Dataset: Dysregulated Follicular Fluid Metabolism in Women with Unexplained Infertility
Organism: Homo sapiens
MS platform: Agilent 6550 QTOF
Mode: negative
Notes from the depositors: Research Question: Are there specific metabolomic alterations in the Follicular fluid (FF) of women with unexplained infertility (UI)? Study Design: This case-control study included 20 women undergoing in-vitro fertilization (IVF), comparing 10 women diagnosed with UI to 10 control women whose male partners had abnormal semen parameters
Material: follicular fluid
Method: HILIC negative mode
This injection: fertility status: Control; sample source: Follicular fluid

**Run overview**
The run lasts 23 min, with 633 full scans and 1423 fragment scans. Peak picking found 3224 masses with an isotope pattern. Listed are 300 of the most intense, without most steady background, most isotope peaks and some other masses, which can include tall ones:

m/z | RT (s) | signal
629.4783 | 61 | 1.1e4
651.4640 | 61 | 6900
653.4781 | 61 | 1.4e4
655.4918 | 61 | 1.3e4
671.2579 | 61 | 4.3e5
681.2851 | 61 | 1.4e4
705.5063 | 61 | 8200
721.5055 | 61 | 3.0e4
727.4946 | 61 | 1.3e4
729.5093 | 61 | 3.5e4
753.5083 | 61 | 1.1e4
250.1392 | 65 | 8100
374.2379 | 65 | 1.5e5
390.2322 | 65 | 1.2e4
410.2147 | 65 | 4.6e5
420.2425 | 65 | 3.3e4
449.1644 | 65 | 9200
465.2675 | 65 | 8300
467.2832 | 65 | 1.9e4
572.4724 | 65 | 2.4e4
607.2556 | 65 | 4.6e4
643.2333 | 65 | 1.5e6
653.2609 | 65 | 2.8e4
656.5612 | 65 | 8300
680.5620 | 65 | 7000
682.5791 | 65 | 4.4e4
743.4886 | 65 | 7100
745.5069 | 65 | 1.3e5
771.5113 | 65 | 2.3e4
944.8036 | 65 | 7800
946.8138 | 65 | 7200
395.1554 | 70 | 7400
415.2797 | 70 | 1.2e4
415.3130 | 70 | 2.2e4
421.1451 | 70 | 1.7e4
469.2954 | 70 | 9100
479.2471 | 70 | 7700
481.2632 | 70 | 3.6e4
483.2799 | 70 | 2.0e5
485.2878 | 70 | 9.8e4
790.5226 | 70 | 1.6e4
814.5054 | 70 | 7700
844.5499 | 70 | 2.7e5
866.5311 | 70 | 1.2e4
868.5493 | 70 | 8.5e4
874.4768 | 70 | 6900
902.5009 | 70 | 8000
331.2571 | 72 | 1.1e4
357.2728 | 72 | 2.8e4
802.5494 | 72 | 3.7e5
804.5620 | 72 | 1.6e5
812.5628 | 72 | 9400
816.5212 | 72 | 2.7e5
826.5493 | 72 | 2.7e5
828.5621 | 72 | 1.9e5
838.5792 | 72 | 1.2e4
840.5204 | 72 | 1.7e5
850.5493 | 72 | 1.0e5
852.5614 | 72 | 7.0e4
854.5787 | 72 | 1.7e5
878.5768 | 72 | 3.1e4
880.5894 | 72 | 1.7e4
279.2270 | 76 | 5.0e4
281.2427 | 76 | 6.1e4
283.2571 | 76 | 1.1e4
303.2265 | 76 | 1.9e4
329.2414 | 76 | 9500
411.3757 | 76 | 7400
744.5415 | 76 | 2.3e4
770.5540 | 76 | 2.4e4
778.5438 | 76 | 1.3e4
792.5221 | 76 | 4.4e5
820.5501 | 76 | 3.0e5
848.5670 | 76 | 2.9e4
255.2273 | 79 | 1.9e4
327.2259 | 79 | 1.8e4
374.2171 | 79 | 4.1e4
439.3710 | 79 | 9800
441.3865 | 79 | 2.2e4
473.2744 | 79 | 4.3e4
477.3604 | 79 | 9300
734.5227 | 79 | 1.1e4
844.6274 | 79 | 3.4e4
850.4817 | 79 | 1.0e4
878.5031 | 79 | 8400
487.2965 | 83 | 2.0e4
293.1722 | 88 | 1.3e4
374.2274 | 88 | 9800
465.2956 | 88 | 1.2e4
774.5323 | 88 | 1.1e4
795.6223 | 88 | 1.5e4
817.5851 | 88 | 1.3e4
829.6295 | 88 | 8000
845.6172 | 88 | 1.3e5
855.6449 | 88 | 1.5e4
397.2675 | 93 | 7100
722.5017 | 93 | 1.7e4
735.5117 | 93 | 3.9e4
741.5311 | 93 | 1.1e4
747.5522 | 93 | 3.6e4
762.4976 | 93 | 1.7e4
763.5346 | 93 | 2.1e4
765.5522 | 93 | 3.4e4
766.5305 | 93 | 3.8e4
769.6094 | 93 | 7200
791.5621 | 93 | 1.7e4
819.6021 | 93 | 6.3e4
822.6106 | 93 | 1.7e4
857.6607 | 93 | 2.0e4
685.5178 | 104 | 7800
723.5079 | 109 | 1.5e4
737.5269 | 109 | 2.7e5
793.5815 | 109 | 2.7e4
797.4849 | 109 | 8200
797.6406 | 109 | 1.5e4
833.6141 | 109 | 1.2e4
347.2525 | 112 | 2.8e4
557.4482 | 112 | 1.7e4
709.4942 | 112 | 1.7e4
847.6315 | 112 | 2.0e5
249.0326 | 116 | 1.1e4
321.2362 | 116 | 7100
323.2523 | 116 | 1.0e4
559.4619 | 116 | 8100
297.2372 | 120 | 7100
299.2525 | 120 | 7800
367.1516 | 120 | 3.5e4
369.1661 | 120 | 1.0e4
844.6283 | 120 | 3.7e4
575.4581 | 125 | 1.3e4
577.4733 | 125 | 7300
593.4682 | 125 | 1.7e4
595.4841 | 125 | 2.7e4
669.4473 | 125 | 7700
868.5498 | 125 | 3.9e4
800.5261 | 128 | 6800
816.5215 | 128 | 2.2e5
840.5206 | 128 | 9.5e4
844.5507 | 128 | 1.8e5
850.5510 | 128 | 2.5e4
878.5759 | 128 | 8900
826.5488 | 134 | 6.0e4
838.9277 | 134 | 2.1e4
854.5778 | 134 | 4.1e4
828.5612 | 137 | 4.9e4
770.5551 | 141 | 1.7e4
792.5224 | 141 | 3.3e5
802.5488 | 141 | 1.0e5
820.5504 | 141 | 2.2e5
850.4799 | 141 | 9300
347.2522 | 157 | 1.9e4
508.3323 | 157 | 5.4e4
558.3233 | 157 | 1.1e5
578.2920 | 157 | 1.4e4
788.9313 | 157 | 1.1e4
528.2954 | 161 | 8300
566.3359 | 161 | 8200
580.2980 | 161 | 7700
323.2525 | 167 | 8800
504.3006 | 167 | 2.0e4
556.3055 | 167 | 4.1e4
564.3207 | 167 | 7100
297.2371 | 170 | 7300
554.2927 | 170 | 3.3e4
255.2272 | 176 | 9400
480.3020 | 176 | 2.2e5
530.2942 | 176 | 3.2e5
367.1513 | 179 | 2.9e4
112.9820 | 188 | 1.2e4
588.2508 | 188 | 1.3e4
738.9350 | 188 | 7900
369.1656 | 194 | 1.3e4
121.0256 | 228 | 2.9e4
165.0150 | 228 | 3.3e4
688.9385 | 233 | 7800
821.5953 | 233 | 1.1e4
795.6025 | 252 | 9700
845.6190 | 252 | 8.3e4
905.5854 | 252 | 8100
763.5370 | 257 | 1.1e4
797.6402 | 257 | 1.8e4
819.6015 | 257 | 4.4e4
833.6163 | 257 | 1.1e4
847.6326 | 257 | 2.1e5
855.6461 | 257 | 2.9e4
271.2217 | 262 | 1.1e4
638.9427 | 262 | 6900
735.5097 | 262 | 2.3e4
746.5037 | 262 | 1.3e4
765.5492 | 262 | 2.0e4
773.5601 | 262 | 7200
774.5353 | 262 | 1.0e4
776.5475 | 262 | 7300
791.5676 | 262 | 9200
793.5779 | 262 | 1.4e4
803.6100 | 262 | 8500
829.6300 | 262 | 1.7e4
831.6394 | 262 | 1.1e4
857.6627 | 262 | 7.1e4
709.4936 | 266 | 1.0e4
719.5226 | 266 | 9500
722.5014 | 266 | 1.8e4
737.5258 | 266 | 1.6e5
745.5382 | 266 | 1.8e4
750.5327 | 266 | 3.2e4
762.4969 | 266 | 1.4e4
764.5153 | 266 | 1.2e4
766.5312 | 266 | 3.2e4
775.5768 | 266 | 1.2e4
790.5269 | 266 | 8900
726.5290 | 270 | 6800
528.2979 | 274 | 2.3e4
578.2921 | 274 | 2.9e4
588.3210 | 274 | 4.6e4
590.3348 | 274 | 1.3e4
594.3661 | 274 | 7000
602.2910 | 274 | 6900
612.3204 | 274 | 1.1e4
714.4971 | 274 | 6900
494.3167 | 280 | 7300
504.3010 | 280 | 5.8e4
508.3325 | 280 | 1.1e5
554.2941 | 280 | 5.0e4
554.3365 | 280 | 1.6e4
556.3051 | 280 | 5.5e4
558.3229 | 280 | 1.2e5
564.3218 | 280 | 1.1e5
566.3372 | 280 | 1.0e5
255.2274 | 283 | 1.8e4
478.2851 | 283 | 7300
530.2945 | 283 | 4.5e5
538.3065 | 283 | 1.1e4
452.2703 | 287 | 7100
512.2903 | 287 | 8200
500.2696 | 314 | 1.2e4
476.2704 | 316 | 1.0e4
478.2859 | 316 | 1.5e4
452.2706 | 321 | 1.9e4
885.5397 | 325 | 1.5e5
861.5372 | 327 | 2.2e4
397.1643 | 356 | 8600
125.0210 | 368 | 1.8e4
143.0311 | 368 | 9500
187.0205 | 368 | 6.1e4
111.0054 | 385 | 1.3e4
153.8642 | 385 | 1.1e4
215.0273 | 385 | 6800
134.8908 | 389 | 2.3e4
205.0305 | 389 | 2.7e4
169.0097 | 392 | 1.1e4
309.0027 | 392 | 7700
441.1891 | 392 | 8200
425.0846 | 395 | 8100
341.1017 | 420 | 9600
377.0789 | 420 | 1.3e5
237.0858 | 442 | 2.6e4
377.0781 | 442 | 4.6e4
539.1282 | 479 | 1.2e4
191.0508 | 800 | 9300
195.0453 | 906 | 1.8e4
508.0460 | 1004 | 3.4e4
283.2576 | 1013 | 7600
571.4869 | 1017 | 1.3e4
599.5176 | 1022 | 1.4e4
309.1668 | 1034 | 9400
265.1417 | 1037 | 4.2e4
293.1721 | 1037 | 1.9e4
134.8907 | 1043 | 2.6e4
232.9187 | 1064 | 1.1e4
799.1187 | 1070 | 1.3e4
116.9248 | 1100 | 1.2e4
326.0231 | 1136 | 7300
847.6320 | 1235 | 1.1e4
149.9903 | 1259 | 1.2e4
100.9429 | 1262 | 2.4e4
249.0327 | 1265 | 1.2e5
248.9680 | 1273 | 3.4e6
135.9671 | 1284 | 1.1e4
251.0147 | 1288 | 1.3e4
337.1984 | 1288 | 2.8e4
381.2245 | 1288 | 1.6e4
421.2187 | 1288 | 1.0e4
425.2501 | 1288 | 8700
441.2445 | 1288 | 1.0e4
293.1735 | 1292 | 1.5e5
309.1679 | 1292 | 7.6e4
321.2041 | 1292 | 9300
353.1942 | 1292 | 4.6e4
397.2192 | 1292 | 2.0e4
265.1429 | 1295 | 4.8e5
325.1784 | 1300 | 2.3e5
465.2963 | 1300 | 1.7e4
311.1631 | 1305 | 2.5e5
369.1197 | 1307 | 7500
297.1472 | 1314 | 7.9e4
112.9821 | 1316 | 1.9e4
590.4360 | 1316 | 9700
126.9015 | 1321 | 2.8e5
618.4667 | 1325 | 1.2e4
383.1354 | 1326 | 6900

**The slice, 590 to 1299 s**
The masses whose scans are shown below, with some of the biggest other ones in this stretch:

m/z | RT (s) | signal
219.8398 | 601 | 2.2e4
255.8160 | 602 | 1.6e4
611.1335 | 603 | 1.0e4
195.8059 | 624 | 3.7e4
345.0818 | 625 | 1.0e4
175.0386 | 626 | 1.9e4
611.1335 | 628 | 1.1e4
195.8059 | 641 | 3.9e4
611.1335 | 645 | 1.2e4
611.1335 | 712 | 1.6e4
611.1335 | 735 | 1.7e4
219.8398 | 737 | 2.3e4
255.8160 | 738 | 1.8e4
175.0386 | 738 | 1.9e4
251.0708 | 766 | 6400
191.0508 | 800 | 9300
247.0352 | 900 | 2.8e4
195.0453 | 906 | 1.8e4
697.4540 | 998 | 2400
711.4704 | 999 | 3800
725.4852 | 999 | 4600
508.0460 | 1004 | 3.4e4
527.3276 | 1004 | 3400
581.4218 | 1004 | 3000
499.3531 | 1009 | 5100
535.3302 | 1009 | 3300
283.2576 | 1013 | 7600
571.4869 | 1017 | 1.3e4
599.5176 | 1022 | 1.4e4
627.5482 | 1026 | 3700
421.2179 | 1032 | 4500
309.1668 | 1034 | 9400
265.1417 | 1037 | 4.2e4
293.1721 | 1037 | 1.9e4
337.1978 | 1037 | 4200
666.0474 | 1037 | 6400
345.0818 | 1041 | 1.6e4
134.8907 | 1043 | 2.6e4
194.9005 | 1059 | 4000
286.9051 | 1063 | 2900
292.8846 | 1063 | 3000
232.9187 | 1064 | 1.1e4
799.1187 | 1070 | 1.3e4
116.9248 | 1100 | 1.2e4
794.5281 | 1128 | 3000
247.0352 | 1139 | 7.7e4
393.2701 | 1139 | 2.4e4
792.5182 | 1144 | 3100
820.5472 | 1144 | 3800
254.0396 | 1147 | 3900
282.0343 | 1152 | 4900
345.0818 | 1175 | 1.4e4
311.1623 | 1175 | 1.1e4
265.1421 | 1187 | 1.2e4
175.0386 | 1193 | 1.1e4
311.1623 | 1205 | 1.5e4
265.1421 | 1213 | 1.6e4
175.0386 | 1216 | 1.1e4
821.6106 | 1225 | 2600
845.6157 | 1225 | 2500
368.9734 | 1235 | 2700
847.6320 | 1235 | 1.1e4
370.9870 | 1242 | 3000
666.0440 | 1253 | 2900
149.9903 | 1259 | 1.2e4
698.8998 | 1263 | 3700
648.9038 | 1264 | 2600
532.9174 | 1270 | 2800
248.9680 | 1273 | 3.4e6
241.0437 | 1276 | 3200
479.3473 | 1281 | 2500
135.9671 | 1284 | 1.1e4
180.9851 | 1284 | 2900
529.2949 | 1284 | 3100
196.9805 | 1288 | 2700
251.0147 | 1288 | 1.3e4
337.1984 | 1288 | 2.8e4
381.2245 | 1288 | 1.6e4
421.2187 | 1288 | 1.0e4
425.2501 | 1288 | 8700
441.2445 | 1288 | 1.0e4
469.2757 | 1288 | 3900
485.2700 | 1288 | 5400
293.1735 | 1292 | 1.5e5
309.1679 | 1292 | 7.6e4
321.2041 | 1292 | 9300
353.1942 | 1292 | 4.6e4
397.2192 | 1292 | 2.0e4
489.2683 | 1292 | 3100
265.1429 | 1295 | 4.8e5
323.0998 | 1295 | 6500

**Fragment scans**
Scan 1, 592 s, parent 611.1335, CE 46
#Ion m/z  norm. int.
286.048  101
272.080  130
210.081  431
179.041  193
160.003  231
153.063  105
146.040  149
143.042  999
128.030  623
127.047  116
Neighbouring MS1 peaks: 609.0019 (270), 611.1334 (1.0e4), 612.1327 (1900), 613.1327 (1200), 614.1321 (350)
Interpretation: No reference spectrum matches. Formula: undetermined.

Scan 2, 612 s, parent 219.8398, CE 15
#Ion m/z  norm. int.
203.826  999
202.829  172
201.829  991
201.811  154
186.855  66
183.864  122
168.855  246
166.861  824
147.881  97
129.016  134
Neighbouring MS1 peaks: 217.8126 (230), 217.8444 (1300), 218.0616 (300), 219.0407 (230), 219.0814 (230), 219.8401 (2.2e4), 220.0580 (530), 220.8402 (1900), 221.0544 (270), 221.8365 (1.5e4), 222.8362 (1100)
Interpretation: Likely inorganic or metal-containing ion. Estimated probability 0.80.

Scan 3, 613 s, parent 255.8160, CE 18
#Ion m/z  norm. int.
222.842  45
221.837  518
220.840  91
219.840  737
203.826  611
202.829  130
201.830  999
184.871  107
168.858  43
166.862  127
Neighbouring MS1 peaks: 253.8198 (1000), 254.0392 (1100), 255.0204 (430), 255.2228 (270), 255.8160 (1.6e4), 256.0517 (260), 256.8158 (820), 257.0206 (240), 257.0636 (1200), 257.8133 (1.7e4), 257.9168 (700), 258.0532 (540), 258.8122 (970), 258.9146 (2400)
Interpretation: Likely inorganic or metal-containing ion. Estimated probability 0.80.

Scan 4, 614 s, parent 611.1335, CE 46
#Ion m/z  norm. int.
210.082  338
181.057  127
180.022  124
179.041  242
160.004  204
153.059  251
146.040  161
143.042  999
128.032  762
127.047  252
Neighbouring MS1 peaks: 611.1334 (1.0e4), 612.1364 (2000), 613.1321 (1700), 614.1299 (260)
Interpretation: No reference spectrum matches. Formula: undetermined.

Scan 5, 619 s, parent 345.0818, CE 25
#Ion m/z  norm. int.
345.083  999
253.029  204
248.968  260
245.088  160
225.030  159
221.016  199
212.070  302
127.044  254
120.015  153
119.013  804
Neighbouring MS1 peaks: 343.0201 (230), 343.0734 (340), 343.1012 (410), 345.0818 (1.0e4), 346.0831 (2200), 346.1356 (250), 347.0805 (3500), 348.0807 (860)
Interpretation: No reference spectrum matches. Formula: undetermined.

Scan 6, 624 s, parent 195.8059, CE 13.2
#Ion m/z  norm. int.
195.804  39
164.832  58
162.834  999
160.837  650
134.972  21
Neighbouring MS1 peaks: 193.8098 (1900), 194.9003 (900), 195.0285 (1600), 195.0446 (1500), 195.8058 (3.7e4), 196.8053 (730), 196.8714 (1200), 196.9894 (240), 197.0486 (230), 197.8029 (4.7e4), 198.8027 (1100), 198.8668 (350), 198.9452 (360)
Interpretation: Likely inorganic or metal-containing ion. Estimated probability 0.80.

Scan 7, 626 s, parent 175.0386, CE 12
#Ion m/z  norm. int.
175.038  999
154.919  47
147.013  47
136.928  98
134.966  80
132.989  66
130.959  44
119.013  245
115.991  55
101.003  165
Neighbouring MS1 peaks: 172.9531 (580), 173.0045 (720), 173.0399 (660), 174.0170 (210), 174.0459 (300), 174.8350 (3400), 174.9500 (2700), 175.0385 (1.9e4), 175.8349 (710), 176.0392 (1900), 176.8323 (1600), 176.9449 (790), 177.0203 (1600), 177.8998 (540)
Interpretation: Best ion formula, uncertain: C10H7O3-.

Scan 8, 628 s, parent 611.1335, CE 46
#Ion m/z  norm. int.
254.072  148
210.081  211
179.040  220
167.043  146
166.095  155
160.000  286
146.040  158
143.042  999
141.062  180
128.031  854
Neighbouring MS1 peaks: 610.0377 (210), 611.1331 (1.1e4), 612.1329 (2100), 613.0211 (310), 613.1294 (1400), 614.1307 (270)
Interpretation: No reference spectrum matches. Formula: undetermined.

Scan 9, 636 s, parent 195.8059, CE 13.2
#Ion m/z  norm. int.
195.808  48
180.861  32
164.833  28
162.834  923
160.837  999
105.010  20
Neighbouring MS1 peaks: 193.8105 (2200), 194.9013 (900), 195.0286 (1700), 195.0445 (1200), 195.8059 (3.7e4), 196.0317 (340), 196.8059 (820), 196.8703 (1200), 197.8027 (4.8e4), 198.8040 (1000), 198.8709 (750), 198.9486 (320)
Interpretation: Likely inorganic or metal-containing ion. Estimated probability 0.80.

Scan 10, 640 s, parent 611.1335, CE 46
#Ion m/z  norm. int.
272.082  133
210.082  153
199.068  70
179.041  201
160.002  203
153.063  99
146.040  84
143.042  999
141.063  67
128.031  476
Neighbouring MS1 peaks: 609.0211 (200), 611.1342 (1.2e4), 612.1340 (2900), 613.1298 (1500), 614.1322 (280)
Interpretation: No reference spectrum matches. Formula: undetermined.

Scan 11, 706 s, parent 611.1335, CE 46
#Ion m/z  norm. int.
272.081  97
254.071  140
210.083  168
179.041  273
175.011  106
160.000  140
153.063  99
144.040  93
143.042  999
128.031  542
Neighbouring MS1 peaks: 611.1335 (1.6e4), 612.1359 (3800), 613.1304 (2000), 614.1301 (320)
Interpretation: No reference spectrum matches. Formula: undetermined.

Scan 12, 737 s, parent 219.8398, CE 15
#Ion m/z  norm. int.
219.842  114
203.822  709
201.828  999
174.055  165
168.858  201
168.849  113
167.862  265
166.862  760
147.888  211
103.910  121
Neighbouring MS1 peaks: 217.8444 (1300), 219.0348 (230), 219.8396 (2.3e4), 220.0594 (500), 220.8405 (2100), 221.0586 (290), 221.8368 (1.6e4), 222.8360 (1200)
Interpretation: Likely inorganic or metal-containing ion. A better scan would help confirm this. Estimated probability 0.78.

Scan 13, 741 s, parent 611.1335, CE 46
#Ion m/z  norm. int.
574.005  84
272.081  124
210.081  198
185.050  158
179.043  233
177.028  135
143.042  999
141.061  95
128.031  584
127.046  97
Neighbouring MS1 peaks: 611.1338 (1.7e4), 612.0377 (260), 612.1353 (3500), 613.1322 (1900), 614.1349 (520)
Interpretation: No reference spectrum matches. Formula: undetermined.

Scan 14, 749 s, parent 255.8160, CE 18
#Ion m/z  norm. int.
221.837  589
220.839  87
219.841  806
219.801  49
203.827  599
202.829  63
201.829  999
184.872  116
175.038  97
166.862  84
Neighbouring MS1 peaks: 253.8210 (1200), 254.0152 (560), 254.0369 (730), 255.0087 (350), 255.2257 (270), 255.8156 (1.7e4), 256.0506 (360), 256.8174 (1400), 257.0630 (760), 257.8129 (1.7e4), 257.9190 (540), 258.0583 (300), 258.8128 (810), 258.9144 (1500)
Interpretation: Likely inorganic or metal-containing ion. Estimated probability 0.80.

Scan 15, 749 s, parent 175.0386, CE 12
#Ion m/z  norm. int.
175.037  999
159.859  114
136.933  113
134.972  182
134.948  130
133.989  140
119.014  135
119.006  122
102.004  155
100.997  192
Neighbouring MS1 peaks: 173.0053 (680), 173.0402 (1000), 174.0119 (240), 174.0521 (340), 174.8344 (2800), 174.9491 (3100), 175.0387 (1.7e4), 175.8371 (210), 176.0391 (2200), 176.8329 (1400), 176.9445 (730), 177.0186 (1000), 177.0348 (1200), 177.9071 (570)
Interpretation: Best ion formula, uncertain: C10H7O3-.

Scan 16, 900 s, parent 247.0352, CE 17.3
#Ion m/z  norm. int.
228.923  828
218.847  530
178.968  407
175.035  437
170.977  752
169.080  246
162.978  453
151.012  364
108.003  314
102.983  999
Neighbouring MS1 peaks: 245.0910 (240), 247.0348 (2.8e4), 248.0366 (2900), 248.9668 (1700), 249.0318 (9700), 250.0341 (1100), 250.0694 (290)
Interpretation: Best ion formula, uncertain: C11H7N2O5-. A better scan would help confirm this. Some main peaks are unassigned, so the spectrum may be mixed.

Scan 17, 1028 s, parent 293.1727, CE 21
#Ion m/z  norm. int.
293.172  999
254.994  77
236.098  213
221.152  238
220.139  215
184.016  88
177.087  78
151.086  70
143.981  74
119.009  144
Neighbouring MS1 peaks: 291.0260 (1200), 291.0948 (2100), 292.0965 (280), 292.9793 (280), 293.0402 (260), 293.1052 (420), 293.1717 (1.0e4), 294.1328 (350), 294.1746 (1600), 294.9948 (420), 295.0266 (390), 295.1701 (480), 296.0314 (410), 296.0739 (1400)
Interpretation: Composition C17H25O4-; not identified further. A better scan would help confirm this.

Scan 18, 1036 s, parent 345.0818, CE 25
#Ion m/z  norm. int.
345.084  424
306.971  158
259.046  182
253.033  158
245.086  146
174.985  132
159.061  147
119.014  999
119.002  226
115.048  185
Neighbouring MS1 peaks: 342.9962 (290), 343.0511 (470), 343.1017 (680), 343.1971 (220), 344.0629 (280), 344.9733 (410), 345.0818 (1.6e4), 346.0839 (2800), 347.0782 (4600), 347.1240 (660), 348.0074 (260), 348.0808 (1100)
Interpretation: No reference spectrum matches. Formula: undetermined.

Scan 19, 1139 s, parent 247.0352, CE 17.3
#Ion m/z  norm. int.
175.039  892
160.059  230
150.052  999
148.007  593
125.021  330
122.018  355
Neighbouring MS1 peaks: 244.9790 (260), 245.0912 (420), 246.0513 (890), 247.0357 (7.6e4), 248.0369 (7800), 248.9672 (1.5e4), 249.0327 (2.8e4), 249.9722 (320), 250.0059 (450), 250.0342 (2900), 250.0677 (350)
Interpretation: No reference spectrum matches. Formula candidates: C10H12ClO5-, score 0.23.

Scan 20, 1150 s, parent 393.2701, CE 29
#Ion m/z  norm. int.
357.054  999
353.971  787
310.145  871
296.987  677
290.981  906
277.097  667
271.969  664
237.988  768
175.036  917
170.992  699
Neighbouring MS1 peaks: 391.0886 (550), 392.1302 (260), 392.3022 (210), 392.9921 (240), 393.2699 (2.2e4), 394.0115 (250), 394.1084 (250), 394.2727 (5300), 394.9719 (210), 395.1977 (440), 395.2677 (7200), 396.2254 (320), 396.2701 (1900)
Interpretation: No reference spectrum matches. Formula: undetermined.

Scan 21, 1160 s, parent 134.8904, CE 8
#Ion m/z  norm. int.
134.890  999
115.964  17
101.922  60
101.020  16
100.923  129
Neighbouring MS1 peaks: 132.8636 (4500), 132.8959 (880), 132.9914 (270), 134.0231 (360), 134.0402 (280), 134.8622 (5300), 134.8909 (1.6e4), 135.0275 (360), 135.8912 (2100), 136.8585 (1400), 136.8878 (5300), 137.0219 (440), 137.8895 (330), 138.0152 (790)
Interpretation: Likely inorganic or metal-containing ion. A better scan would help confirm this. Estimated probability 0.77.

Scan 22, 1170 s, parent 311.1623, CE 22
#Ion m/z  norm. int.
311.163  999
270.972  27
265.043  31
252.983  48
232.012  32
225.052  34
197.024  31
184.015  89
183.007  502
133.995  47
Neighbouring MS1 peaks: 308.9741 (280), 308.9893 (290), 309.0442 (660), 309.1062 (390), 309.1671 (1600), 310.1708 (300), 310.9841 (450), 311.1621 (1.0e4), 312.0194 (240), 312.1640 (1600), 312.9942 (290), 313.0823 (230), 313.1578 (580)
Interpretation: Best ion formula, uncertain: C20H23O3-. Estimated probability 0.66.

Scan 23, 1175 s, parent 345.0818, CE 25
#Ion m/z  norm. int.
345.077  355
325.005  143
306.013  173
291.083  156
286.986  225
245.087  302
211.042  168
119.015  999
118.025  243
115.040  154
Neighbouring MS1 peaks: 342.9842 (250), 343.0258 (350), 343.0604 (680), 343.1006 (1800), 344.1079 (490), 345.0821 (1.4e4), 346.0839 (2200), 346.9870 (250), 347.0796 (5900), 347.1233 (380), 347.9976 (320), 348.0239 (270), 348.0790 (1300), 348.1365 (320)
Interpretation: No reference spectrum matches. Formula: undetermined. By mass alone: 115.040 C5H7O3-.

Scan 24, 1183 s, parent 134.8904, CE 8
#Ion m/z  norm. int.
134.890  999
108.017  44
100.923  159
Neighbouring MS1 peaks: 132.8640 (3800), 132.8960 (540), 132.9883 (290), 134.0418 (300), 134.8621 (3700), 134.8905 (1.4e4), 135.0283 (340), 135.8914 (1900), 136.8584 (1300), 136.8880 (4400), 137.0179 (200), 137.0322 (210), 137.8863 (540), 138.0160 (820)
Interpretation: Likely inorganic or metal-containing ion. A better scan would help confirm this. Estimated probability 0.78.

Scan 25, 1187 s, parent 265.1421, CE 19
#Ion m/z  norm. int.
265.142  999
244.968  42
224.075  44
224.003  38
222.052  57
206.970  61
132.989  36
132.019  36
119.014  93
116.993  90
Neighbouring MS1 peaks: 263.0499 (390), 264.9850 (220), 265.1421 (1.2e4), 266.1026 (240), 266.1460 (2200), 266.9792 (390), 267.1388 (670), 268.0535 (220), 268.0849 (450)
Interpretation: Best ion formula, uncertain: C15H21O4-.

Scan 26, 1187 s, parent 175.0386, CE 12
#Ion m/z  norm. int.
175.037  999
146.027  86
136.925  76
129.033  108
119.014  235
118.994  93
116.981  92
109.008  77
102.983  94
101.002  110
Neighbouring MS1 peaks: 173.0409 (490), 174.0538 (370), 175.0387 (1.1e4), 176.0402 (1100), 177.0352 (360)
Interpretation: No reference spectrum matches. Formula: undetermined. Precursor loses CH2O2 to 129.033.

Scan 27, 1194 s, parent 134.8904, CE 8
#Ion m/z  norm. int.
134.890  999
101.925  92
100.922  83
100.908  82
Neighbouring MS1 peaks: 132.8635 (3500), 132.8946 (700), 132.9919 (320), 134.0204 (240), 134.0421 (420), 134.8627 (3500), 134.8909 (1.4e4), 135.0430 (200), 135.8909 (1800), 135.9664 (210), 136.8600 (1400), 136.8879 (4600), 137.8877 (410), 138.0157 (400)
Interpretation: Likely inorganic or metal-containing ion. A better scan would help confirm this. Estimated probability 0.78.

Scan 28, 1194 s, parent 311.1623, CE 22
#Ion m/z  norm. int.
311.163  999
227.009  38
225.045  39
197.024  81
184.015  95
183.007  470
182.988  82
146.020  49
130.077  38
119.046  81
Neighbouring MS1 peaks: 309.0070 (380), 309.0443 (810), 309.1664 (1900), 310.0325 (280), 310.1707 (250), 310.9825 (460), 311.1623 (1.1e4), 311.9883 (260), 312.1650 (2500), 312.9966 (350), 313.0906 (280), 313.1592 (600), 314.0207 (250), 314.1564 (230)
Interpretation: Best ion formula, uncertain: C20H23O3-. Estimated probability 0.81.

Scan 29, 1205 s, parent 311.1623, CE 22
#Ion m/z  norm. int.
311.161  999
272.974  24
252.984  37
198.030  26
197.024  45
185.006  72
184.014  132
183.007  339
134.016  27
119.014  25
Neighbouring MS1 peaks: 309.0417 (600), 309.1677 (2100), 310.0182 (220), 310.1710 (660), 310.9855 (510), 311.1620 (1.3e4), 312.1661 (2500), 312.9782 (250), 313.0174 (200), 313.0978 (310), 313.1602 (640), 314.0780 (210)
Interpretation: Best ion formula, uncertain: C20H23O3-. Estimated probability 0.69.

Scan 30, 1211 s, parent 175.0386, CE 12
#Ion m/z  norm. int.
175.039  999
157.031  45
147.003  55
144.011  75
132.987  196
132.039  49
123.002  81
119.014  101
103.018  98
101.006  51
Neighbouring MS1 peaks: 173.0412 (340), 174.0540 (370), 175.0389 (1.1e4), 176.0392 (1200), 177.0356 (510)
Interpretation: Best ion formula, uncertain: C10H7O3-.

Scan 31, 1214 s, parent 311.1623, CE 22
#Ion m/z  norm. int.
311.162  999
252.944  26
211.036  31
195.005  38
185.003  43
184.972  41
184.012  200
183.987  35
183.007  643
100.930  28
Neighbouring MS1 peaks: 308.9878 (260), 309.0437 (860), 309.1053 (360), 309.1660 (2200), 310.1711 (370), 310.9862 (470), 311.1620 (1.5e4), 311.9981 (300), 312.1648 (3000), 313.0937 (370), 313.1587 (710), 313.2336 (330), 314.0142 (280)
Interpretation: Best ion formula, uncertain: C20H23O3-. A better scan would help confirm this. Estimated probability 0.83.

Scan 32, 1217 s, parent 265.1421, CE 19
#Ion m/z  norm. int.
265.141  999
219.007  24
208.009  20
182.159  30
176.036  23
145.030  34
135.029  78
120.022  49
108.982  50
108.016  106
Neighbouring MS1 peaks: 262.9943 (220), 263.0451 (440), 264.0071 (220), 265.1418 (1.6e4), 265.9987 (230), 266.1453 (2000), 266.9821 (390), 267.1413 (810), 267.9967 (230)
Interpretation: Best ion formula, uncertain: C15H21O4-.

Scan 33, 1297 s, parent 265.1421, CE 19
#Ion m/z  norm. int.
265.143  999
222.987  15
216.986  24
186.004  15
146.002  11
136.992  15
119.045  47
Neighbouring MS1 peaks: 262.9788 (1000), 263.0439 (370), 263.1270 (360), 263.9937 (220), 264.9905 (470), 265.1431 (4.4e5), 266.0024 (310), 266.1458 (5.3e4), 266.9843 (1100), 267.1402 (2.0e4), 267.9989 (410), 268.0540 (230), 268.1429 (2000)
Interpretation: Best ion formula, uncertain: C15H21O4-.

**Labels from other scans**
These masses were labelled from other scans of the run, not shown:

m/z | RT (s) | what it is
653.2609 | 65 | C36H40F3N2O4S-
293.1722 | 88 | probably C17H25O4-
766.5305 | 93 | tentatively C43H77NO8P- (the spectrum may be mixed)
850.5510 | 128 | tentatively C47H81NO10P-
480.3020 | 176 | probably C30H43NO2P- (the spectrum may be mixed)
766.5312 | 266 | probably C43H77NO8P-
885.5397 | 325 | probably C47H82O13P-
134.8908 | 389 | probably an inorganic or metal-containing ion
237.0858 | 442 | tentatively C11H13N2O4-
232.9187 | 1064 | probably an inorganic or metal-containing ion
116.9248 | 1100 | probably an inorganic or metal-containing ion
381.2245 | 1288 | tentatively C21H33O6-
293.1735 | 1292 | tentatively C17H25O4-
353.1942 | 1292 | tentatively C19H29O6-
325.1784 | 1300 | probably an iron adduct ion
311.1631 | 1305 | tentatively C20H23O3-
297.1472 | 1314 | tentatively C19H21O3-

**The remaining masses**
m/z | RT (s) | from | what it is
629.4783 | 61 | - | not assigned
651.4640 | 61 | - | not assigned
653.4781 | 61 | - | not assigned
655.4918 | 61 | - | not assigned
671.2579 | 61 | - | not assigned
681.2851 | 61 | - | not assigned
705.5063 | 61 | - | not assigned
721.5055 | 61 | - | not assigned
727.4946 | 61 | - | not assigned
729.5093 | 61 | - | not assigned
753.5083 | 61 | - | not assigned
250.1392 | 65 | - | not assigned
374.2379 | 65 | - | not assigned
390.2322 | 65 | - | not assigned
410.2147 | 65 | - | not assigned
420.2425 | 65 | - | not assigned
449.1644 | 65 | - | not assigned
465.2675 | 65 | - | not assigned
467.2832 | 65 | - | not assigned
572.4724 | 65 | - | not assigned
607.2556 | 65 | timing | probably [M-H]- of the molecule that gives 653.2609 (C35H39F3N2O2S)
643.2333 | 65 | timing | probably [M+Cl]- of the molecule that gives 653.2609 (C35H39F3N2O2S)
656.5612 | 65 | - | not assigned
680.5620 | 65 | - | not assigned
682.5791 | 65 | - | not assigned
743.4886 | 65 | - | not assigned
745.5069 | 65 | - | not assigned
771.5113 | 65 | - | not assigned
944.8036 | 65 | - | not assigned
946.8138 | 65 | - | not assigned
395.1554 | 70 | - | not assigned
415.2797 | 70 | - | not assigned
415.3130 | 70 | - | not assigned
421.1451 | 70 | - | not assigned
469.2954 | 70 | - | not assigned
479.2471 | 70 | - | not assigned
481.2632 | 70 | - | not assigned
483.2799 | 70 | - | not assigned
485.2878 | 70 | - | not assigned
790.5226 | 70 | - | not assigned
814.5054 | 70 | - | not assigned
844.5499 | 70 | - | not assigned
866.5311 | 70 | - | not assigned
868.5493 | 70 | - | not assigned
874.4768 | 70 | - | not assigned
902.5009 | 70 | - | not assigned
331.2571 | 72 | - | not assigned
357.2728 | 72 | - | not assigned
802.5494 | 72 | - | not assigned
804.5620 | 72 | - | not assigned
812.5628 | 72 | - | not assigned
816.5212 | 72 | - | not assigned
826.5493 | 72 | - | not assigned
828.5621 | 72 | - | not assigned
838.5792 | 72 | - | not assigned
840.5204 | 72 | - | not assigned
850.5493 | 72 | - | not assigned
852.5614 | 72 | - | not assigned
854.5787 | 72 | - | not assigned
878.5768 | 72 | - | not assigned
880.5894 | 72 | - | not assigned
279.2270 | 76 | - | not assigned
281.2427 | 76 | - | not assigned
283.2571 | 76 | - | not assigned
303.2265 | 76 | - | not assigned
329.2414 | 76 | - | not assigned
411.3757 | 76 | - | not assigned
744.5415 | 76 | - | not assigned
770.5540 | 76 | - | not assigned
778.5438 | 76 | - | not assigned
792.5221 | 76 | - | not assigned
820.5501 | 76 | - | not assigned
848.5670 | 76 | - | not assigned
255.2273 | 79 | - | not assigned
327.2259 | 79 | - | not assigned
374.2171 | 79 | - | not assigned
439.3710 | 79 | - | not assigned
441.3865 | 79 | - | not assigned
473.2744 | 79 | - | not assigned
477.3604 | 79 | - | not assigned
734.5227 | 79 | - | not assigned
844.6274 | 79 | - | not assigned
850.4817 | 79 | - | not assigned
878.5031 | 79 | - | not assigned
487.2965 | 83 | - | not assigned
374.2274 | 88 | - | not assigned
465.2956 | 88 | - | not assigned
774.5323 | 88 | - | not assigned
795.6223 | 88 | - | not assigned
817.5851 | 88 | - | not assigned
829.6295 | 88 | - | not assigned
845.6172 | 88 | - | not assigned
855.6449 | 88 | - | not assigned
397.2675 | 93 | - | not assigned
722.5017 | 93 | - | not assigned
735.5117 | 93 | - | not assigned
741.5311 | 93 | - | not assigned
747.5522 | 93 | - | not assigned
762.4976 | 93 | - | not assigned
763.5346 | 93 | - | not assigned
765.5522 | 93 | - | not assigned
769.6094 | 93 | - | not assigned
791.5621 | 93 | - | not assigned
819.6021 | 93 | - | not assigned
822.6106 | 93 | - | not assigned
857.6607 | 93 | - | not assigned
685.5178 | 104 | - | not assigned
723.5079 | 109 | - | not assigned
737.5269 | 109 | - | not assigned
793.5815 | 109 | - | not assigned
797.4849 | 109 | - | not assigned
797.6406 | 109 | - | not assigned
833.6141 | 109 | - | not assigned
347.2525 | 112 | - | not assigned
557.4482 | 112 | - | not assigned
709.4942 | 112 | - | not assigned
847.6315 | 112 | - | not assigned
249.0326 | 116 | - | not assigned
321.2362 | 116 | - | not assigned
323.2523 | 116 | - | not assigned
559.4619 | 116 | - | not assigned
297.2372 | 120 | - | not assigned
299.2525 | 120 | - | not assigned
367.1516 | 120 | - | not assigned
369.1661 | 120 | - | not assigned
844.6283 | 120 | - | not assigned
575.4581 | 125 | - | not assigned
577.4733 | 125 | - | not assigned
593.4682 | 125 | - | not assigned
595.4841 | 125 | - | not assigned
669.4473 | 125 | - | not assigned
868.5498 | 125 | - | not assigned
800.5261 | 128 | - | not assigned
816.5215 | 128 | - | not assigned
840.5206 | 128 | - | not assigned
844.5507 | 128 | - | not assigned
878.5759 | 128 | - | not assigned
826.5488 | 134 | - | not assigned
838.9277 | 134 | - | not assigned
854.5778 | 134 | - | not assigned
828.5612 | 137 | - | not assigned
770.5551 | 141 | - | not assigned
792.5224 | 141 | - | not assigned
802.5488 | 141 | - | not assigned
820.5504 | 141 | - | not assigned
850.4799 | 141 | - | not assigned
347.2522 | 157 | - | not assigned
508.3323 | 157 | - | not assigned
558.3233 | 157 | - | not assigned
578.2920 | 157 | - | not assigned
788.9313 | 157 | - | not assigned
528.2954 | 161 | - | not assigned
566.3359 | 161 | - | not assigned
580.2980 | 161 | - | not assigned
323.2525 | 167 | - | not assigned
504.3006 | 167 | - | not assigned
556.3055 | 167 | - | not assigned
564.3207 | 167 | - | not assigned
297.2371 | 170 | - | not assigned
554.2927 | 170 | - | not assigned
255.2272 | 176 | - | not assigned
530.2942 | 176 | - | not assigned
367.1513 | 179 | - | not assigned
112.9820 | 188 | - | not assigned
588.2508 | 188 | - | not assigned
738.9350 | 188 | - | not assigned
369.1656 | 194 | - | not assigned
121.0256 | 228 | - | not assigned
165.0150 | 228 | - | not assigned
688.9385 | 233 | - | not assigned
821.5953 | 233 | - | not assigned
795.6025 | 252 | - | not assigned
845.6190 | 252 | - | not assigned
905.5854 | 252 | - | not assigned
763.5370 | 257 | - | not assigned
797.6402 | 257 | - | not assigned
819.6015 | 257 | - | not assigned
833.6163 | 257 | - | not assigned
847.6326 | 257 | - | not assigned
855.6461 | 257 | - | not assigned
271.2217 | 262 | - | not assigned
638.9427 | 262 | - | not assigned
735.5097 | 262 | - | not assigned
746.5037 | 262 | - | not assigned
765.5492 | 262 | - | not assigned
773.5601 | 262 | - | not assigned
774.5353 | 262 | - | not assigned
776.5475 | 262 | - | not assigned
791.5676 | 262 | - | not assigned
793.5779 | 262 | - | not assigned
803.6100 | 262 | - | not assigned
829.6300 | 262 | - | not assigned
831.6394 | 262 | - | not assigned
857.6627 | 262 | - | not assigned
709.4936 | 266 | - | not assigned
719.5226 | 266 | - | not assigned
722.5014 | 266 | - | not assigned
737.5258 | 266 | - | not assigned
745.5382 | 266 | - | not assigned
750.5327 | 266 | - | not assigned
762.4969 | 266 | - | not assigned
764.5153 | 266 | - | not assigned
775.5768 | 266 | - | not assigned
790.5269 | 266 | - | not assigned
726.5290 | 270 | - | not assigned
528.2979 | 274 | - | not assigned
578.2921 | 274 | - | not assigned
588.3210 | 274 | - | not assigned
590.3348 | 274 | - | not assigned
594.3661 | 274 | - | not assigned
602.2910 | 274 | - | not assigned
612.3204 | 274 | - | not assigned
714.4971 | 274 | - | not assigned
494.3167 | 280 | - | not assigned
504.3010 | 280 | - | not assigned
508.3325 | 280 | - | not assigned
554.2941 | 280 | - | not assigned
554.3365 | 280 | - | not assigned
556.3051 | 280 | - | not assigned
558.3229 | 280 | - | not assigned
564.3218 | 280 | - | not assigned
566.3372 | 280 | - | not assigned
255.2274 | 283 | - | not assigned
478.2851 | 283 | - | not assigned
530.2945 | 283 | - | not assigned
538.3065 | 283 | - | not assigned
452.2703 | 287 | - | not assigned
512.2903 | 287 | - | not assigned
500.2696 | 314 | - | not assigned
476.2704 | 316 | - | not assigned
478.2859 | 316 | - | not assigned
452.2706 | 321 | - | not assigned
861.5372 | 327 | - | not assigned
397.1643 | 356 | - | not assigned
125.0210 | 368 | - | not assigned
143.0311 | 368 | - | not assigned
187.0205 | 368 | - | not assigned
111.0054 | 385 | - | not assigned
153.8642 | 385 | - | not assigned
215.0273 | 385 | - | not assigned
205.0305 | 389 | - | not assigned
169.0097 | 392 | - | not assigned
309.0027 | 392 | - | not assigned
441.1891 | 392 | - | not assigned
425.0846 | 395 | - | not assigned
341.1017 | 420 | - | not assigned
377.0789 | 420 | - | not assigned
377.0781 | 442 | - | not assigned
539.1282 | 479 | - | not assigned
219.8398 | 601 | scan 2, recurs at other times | probably an inorganic or metal-containing ion (perhaps background, or a peak's tail)
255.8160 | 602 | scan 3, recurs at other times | probably an inorganic or metal-containing ion (perhaps background, or a peak's tail)
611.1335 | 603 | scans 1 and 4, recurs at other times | not assigned (perhaps background, or a peak's tail)
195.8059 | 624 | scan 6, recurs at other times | probably an inorganic or metal-containing ion (perhaps background, or a peak's tail)
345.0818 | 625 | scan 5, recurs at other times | not assigned (perhaps background, or a peak's tail)
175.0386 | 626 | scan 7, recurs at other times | tentatively C10H7O3- (perhaps background, or a peak's tail)
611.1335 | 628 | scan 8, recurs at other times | not assigned (perhaps background, or a peak's tail)
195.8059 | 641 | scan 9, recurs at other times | probably an inorganic or metal-containing ion (perhaps background, or a peak's tail)
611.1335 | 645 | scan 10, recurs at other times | not assigned (perhaps background, or a peak's tail)
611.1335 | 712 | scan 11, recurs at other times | not assigned (perhaps background, or a peak's tail)
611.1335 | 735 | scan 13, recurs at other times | not assigned (perhaps background, or a peak's tail)
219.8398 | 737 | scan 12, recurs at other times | probably an inorganic or metal-containing ion (perhaps background, or a peak's tail)
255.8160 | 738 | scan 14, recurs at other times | probably an inorganic or metal-containing ion (perhaps background, or a peak's tail)
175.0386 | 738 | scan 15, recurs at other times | tentatively C10H7O3- (perhaps background, or a peak's tail)
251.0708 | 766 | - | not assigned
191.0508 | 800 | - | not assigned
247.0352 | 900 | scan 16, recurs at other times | tentatively C11H7N2O5- (the spectrum may be mixed) (perhaps background, or a peak's tail)
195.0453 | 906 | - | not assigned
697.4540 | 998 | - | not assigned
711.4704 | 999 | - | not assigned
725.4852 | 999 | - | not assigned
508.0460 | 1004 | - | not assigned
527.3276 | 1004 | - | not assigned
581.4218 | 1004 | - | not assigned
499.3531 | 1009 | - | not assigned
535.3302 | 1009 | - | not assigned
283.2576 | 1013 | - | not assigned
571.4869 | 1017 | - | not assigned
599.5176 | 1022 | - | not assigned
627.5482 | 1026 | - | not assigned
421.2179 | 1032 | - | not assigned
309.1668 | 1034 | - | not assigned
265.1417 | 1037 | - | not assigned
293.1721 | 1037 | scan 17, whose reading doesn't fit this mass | not assigned
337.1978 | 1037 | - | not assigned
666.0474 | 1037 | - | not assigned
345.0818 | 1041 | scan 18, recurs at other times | not assigned (perhaps background, or a peak's tail)
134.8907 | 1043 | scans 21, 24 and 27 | probably an inorganic or metal-containing ion
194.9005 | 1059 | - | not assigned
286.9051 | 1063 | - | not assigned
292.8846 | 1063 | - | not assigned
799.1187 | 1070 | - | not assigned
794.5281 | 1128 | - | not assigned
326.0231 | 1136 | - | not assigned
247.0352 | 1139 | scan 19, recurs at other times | not assigned (perhaps background, or a peak's tail)
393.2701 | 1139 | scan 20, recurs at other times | not assigned (perhaps background, or a peak's tail)
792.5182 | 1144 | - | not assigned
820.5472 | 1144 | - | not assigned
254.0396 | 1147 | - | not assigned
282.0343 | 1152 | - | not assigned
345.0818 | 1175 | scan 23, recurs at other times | not assigned (perhaps background, or a peak's tail)
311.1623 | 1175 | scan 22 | tentatively C20H23O3-
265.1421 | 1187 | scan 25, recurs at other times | tentatively C15H21O4- (perhaps background, or a peak's tail)
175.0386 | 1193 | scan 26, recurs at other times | not assigned (perhaps background, or a peak's tail)
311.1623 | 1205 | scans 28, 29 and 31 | tentatively C20H23O3-
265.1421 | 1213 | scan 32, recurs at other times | tentatively C15H21O4- (perhaps background, or a peak's tail)
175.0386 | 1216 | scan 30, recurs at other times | tentatively C10H7O3- (perhaps background, or a peak's tail)
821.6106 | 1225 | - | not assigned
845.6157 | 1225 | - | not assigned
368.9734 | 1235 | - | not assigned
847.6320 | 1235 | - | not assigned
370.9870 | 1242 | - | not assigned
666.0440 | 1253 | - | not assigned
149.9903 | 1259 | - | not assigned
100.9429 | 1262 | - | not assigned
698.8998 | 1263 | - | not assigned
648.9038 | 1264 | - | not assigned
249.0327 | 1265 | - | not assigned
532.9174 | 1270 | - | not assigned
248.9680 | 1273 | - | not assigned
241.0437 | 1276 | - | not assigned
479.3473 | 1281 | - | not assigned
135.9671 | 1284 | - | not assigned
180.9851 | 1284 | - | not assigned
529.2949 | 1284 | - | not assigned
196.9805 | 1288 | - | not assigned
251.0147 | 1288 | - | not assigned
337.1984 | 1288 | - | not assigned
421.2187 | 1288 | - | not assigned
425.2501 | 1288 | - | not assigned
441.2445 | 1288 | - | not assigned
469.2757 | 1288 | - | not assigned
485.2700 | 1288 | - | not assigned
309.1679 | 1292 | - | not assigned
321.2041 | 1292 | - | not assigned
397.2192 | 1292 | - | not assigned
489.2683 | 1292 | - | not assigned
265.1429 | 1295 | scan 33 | tentatively C15H21O4-
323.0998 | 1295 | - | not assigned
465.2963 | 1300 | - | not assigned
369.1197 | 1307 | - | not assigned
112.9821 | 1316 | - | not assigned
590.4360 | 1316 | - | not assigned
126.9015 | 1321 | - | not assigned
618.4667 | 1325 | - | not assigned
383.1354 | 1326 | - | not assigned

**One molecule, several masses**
- At 65 s, 3 masses probably come from one molecule, C35H39F3N2O2S: 653.2609 [M+HCOO]-, 607.2556 [M-H]- and 643.2333 [M+Cl]-.